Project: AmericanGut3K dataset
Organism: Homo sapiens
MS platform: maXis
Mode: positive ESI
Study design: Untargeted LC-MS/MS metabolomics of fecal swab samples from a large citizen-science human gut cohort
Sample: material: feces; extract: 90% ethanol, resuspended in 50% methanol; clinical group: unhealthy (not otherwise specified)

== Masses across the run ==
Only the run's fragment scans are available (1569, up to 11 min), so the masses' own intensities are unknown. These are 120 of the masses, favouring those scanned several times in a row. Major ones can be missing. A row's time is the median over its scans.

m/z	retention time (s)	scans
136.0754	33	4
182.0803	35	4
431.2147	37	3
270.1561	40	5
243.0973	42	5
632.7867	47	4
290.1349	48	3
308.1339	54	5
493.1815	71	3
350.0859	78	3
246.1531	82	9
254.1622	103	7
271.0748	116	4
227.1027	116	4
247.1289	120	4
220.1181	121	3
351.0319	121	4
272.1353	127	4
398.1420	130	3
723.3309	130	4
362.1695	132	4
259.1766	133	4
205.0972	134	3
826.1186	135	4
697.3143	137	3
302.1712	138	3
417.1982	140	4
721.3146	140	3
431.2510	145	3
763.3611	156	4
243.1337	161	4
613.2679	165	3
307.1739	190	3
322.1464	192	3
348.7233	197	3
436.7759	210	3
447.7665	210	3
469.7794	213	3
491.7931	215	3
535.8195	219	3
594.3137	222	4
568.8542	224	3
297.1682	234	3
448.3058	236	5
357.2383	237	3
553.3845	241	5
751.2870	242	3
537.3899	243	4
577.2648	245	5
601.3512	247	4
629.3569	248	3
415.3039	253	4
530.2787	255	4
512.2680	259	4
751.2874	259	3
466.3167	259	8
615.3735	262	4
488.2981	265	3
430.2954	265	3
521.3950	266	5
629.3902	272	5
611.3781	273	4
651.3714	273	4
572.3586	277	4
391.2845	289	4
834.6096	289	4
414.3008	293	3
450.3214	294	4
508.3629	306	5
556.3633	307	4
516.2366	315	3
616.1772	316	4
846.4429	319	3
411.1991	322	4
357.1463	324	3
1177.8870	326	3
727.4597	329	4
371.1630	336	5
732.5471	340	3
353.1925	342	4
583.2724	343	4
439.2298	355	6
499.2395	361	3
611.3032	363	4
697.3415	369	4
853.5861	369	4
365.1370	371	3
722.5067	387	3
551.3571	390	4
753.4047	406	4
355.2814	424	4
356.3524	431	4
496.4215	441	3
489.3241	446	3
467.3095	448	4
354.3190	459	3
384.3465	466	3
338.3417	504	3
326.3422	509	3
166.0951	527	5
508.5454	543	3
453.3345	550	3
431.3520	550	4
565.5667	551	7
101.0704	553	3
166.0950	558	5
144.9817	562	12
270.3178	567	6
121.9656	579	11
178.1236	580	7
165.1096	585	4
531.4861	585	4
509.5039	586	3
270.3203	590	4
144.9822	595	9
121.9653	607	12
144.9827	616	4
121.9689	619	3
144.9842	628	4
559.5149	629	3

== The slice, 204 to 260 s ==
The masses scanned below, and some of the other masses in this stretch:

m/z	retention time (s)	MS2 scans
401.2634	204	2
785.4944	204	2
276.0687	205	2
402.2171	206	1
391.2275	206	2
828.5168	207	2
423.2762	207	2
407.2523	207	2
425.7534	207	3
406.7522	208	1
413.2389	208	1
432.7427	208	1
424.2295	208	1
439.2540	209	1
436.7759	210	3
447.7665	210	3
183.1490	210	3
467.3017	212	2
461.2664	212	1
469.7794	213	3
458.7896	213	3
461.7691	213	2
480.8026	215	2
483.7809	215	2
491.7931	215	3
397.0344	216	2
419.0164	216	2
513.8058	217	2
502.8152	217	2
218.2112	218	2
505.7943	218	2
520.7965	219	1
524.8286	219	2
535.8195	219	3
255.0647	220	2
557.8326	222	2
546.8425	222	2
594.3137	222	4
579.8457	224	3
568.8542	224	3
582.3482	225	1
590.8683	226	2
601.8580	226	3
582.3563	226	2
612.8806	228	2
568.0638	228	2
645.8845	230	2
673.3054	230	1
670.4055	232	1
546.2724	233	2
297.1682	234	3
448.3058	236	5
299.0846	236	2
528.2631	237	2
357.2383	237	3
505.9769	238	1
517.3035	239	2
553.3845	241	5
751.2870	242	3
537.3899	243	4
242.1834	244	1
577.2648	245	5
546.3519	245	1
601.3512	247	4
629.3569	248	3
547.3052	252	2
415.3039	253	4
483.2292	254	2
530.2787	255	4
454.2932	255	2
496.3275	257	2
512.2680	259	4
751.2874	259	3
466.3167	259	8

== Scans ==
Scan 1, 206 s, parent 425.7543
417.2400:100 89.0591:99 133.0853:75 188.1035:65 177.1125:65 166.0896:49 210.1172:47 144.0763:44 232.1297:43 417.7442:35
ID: Fragments with one fitting formula: 144.0763 C5H10N3O2+, 133.0853 C6H13O3+, 89.0591 C4H9O2+. Commonly read as 133.0853 (polyethylene glycol unit), 89.0591 (polyethylene glycol unit), though other structures fit. No formula scored well. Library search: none.

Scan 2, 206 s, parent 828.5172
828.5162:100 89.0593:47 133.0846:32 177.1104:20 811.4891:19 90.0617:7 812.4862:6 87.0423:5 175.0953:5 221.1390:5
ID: Tentatively OCCOCCOCCOCCOCCOCCOCCOCCOCCOCCOCCOCCOCCOCCOCCOCCOCCOCCO (C36H74O19, [M+NH4]+). This scan alone may not settle the call. (p = 0.65).
Candidates for C36H74O19 [M+NH4]+, with the chance of each: 65% OCCOCCOCCOCCOCCOCCOCCOCCOCCOCCOCCOCCOCCOCCOCCOCCOCCOCCO; 35% other
Peak formulas, by exact mass: 828.5162 C36H78NO19+ precursor; 811.4891 C36H75O19+ (NH3 lost); 175.0953 C8H15O4+; 89.0593 C4H9O2+

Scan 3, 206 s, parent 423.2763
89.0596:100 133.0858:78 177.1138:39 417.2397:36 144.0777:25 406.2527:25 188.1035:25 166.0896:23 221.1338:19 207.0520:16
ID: Fragments with one fitting formula: 133.0858 C6H13O3+, 89.0596 C4H9O2+. Commonly read as 133.0858 (polyethylene glycol unit), 89.0596 (polyethylene glycol unit), though other structures fit. No formula scored well. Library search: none.

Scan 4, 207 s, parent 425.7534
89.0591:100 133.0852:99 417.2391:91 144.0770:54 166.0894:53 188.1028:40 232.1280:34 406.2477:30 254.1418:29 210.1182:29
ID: Fragments with one fitting formula: 133.0852 C6H13O3+, 89.0591 C4H9O2+. Commonly read as 133.0852 (polyethylene glycol unit), 89.0591 (polyethylene glycol unit), though other structures fit. No formula scored well. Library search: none.

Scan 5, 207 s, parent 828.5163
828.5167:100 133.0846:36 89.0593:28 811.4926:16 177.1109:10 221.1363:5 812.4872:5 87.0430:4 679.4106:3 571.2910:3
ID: Tentatively OCCOCCOCCOCCOCCOCCOCCOCCOCCOCCOCCOCCOCCOCCOCCOCCOCCOCCO (C36H74O19, [M+NH4]+). This scan alone may not settle the call. (p = 0.66).
Candidates for C36H74O19 [M+NH4]+, with the chance of each: 66% OCCOCCOCCOCCOCCOCCOCCOCCOCCOCCOCCOCCOCCOCCOCCOCCOCCOCCO; 34% other
Peak formulas, by exact mass: 828.5167 C36H78NO19+ precursor; 679.4106 C30H63O16+ (C6H15NO3 lost); 177.1109 C8H17O4+; 133.0846 C6H13O3+; 89.0593 C4H9O2+; 87.0430 C4H7O2+

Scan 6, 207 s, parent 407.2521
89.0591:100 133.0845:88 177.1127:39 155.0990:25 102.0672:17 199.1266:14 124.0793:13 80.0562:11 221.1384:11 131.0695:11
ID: Fragments with one fitting formula: 89.0591 C4H9O2+. Commonly read as 89.0591 (polyethylene glycol unit), though other structures fit. No formula scored well. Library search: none.

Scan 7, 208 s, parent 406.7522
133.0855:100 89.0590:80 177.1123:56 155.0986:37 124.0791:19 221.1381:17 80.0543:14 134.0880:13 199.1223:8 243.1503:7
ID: Fragments with one fitting formula: 133.0855 C6H13O3+. Commonly read as 133.0855 (polyethylene glycol unit), though other structures fit. No formula scored well. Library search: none.

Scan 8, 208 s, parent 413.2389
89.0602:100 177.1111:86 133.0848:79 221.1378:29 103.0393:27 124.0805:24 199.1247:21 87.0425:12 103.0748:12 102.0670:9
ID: Likely magnesium adduct ion: MgC15H39N3O6S+. (p = 0.61)

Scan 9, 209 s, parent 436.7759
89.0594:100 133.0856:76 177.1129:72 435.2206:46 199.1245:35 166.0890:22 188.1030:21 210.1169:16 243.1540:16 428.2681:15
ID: Fragments with one fitting formula: 133.0856 C6H13O3+, 89.0594 C4H9O2+. Commonly read as 133.0856 (polyethylene glycol unit), 89.0594 (polyethylene glycol unit), though other structures fit. No formula scored well. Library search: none.

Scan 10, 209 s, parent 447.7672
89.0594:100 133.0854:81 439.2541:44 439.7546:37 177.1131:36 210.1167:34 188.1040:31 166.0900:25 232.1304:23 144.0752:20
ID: Fragments with one fitting formula: 133.0854 C6H13O3+, 89.0594 C4H9O2+. Commonly read as 133.0854 (polyethylene glycol unit), 89.0594 (polyethylene glycol unit), though other structures fit. No formula scored well. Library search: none.

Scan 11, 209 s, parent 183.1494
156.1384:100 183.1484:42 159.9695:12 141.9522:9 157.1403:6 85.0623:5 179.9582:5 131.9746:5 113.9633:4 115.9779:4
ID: C10H19N2O+; most likely C10H18N2O as [M+H]+. No structure assigned. This scan alone may not settle the call. (p = 0.86).
Peak formulas, by exact mass: 183.1484 C10H19N2O+ precursor; 156.1384 C9H18NO+ (HCN lost)

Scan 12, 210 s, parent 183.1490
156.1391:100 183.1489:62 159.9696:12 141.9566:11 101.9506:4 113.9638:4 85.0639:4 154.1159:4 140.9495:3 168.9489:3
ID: The ion is C10H19N2O+. This scan alone may not settle the call.

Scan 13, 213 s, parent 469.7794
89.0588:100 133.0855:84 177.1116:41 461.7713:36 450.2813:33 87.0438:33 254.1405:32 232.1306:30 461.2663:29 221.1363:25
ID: Fragments with one fitting formula: 133.0855 C6H13O3+, 87.0438 C4H7O2+. Commonly read as 133.0855 (polyethylene glycol unit), though other structures fit. No formula scored well. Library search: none.

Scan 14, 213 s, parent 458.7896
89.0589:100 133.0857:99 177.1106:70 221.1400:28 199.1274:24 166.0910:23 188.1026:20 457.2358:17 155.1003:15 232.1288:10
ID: Fragments with one fitting formula: 133.0857 C6H13O3+. Commonly read as 133.0857 (polyethylene glycol unit), though other structures fit. No formula scored well. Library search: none.

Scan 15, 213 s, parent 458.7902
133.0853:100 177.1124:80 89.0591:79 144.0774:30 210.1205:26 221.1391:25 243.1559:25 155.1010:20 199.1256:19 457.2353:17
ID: Fragments with one fitting formula: 133.0853 C6H13O3+, 89.0591 C4H9O2+. Commonly read as 133.0853 (polyethylene glycol unit), 89.0591 (polyethylene glycol unit), though other structures fit. No formula scored well. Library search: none.

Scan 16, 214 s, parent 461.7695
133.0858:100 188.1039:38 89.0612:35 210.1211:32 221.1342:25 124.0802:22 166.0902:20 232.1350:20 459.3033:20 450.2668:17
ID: Fragments with one fitting formula: 133.0858 C6H13O3+. Commonly read as 133.0858 (polyethylene glycol unit), though other structures fit. No formula scored well. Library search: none.

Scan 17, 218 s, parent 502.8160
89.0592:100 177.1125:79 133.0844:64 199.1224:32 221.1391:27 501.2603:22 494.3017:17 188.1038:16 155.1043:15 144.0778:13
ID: Fragments with one fitting formula: 89.0592 C4H9O2+. Commonly read as 89.0592 (polyethylene glycol unit), though other structures fit. No formula scored well. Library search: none.

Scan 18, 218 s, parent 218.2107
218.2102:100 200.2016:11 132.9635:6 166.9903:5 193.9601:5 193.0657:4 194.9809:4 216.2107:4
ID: Tentative composition C12H28NO2+. This scan alone may not settle the call.

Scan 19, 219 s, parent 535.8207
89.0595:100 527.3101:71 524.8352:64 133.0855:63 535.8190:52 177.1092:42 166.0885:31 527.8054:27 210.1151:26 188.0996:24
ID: Fragments with one fitting formula: 133.0855 C6H13O3+, 89.0595 C4H9O2+. Commonly read as 133.0855 (polyethylene glycol unit), 89.0595 (polyethylene glycol unit), though other structures fit. No formula scored well. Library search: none.

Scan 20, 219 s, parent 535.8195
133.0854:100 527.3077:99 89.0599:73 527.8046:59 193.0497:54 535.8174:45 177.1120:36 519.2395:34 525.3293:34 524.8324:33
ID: Fragments with one fitting formula: 133.0854 C6H13O3+, 89.0599 C4H9O2+. Commonly read as 133.0854 (polyethylene glycol unit), 89.0599 (polyethylene glycol unit), though other structures fit. No formula scored well. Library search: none.

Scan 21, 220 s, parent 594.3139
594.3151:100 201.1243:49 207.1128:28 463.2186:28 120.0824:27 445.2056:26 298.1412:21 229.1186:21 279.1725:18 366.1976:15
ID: Tentative composition C28H44N5O9+. (p = 0.57).
Candidates for C28H43N5O9 [M+H]+, with the chance of each: 20% CC(C)CC(NC(=O)C(NC(=O)C(N)CCC(=O)O)C(C)C)C(=O)NC(Cc1ccccc1)C(=O)NC(CO)C(=O)O; 80% other
Peak formulas, by exact mass: 594.3151 C28H44N5O9+ precursor; 463.2186 C22H31N4O7+ (C6H13NO2 lost); 445.2056 C19H31N3O9+•; 366.1976 C13H28N5O7+; 279.1725 C18H21N3+•; 229.1186 C10H17N2O4+; 207.1128 C11H15N2O2+

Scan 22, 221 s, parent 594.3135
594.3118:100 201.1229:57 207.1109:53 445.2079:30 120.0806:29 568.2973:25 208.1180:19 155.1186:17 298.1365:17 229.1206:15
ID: Tentative composition C28H44N5O9+. (p = 0.80).
Candidates for C28H43N5O9 [M+H]+, with the chance of each: 20% CC(C)CC(NC(=O)C(NC(=O)C(N)CCC(=O)O)C(C)C)C(=O)NC(Cc1ccccc1)C(=O)NC(CO)C(=O)O; 7% CC(C)CC(N)C(=O)NC(Cc1ccc(O)cc1)C(=O)NC(CCC(=O)O)C(=O)NC(C(=O)NC(C)C(=O)O)C(C)C; 73% other
Peak formulas, by exact mass: 594.3118 C28H44N5O9+ precursor; 568.2973 C26H42N5O9+ (C2H2 lost); 445.2079 C22H29N4O6+ (C6H15NO3 lost); 229.1206 C13H15N3O+•; 207.1109 C9H13N5O+•; 201.1229 C9H17N2O3+; 155.1186 C8H15N2O+; 120.0806 C8H10N+

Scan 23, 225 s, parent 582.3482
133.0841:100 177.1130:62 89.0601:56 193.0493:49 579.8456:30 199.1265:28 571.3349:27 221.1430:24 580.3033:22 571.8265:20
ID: Tentative composition C27H52NO12+. Another ion of the same compound would help confirm this.

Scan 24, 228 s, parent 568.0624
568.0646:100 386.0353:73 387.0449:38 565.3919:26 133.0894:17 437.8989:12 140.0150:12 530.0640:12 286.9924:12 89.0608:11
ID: No formula scored well. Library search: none.

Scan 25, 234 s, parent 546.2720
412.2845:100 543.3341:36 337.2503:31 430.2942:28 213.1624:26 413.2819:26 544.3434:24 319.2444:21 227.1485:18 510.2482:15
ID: Tentative composition C26H44NO9S+.

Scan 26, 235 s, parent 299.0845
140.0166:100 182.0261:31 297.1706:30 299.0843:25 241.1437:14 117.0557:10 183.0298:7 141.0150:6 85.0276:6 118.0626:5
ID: C16H15N2O2S+; most likely C16H14N2O2S as [M+H]+. No structure assigned. This scan alone may not settle the call. (p = 0.92).
Candidates for C16H14N2O2S [M+H]+, with the chance of each: 15% CC(=O)Nc1ccc(O)c(Sc2c[nH]c3ccccc23)c1 (in silico); 85% other
Peak formulas, by exact mass: 299.0843 C16H15N2O2S+ precursor; 182.0261 C8H8NO2S+ (C8H7N lost); 140.0166 C6H6NOS+ (C10H9NO lost); 85.0276 C4H5O2+

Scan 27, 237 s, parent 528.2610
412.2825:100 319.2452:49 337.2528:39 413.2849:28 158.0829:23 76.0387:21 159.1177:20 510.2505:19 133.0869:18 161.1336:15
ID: Tentative composition C26H42NO8S+. This scan alone may not settle the call.

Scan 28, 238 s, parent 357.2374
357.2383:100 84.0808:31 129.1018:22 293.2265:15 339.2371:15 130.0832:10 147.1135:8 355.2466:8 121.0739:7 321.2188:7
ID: Tentative composition C18H33N2O5+. This scan alone may not settle the call.

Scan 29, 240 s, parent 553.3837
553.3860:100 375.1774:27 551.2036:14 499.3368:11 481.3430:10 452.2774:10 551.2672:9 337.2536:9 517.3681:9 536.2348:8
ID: No formula scored well. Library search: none.

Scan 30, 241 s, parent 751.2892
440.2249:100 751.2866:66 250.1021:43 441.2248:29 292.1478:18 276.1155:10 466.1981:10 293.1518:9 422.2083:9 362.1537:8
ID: C39H44FN2O12+; most likely C39H43FN2O12 as [M+H]+. No structure assigned. (p = 0.87). Likely class: Pyrroles.
Candidates for C39H43FN2O12 [M+H]+, with the chance of each: 6% CC(C)c1c(C(=O)Nc2ccc(OC3OC(C(=O)O)C(O)C(O)C3O)cc2)c(-c2ccccc2)c(-c2ccc(F)cc2)n1CCC(O)CC(O)CC(=O)O (in silico); 6% CC(C)c1c(C(=O)Nc2ccccc2OC2OC(C(=O)O)C(O)C(O)C2O)c(-c2ccccc2)c(-c2ccc(F)cc2)n1CCC(O)CC(O)CC(=O)O (in silico); 88% other
Peak formulas, by exact mass: 751.2866 C39H44FN2O12+ precursor; 250.1021 C17H13FN+

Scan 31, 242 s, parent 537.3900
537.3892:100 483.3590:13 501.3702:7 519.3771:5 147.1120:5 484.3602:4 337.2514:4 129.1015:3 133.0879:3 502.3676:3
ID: Tentatively Lys-CA, CC(CCC(=O)NC(CCCCN)C(=O)O)C1CCC2C3C(O)CC4CC(O)CCC4(C)C3CC(O)C12C (C30H52N2O6, [M+H]+).

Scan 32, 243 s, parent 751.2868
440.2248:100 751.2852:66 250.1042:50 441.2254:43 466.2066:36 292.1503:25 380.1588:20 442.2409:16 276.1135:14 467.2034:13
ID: C39H44FN2O12+; most likely C39H43FN2O12 as [M+H]+. No structure assigned. (p = 0.74). Likely class: Pyrroles.
Candidates for C39H43FN2O12 [M+H]+, with the chance of each: 11% CC(C)c1c(C(=O)Nc2ccc(OC3OC(C(=O)O)C(O)C(O)C3O)cc2)c(-c2ccccc2)c(-c2ccc(F)cc2)n1CCC(O)CC(O)CC(=O)O (in silico); 3% CC(C)c1c(C(=O)Nc2ccccc2OC2OC(C(=O)O)C(O)C(O)C2O)c(-c2ccccc2)c(-c2ccc(F)cc2)n1CCC(O)CC(O)CC(=O)O (in silico); 86% other
Peak formulas, by exact mass: 751.2852 C39H44FN2O12+ precursor; 467.2034 C19H32FN2O10+; 380.1588 C15H25FN2O8+•; 276.1135 C19H16O2+•

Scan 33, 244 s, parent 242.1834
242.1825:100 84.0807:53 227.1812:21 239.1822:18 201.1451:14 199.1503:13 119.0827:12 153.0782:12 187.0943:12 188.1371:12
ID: No formula scored well. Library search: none.

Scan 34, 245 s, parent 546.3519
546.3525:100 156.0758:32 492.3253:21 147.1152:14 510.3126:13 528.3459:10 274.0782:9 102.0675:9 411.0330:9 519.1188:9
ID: Tentative composition C30H48N3O6+. This scan alone may not settle the call.

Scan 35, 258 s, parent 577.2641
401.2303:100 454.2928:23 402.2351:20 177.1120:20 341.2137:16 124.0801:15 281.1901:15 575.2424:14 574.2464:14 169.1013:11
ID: Tentative composition C30H41O11+. (p = 0.57).
Peak formulas, by exact mass: 401.2303 C24H33O5+ (C6H8O6 lost); 281.1901 C20H25O+; 177.1120 C8H17O4+; 169.1013 C13H13+

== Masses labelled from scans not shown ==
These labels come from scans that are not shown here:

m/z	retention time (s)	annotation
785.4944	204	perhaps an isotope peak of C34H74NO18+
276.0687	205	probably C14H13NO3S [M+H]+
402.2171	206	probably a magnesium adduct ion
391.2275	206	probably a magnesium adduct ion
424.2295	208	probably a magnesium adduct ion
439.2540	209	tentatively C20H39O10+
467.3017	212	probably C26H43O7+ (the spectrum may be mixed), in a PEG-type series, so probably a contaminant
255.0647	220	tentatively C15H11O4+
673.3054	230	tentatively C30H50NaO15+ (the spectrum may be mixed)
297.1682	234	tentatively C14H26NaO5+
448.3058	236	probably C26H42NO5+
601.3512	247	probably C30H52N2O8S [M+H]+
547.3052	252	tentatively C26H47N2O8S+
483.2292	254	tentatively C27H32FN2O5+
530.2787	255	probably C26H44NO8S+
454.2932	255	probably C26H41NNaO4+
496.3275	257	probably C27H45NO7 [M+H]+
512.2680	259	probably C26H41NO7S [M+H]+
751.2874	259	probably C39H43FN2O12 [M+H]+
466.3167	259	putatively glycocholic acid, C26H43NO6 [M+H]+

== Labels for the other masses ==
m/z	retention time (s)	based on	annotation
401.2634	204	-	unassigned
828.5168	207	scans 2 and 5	tentatively OCCOCCOCCOCCOCCOCCOCCOCCOCCOCCOCCOCCOCCOCCOCCOCCOCCOCCO, C36H74O19 [M+NH4]+, usually a lab contaminant
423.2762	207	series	likely an ethoxylated polymer, one of a series 44.026 Da apart in neutral mass
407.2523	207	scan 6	unassigned
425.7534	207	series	likely an ethoxylated polymer, one of a series 44.026 Da apart in neutral mass
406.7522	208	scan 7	unassigned
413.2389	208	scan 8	probably a magnesium adduct ion
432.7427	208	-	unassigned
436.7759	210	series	likely an ethoxylated polymer, one of a series 44.026 Da apart in neutral mass
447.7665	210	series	likely an ethoxylated polymer, one of a series 44.026 Da apart in neutral mass
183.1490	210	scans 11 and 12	probably C10H18N2O [M+H]+
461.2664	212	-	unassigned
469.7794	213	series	likely an ethoxylated polymer, one of a series 44.026 Da apart in neutral mass
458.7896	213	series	likely an ethoxylated polymer, one of a series 44.026 Da apart in neutral mass
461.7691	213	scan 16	unassigned
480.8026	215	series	likely an ethoxylated polymer, one of a series 44.026 Da apart in neutral mass
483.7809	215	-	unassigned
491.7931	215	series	likely an ethoxylated polymer, one of a series 44.026 Da apart in neutral mass
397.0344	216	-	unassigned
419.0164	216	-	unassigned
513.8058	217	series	likely an ethoxylated polymer, one of a series 44.026 Da apart in neutral mass
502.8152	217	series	likely an ethoxylated polymer, one of a series 44.026 Da apart in neutral mass
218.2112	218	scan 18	tentatively C12H28NO2+
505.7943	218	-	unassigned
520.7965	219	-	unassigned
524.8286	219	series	likely an ethoxylated polymer, one of a series 44.026 Da apart in neutral mass
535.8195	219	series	likely an ethoxylated polymer, one of a series 44.026 Da apart in neutral mass
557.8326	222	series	likely an ethoxylated polymer, one of a series 44.026 Da apart in neutral mass
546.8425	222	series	likely an ethoxylated polymer, one of a series 44.026 Da apart in neutral mass
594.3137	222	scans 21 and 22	tentatively C28H44N5O9+
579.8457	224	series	likely an ethoxylated polymer, one of a series 44.026 Da apart in neutral mass
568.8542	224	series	likely an ethoxylated polymer, one of a series 44.026 Da apart in neutral mass
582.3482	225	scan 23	tentatively C27H52NO12+
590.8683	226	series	likely an ethoxylated polymer, one of a series 44.026 Da apart in neutral mass
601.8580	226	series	likely an ethoxylated polymer, one of a series 44.026 Da apart in neutral mass
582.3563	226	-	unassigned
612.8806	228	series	likely an ethoxylated polymer, one of a series 44.026 Da apart in neutral mass
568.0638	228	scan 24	unassigned
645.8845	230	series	likely an ethoxylated polymer, one of a series 44.026 Da apart in neutral mass
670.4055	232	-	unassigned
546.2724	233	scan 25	tentatively C26H44NO9S+
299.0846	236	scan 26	probably C16H14N2O2S [M+H]+
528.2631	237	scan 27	tentatively C26H42NO8S+
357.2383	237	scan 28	tentatively C18H33N2O5+
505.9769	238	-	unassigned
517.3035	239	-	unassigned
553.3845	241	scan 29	unassigned
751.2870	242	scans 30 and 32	probably C39H43FN2O12 [M+H]+
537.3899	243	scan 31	tentatively Lys-CA, C30H52N2O6 [M+H]+
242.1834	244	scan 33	unassigned
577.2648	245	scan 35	tentatively C30H41O11+
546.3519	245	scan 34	tentatively C30H48N3O6+
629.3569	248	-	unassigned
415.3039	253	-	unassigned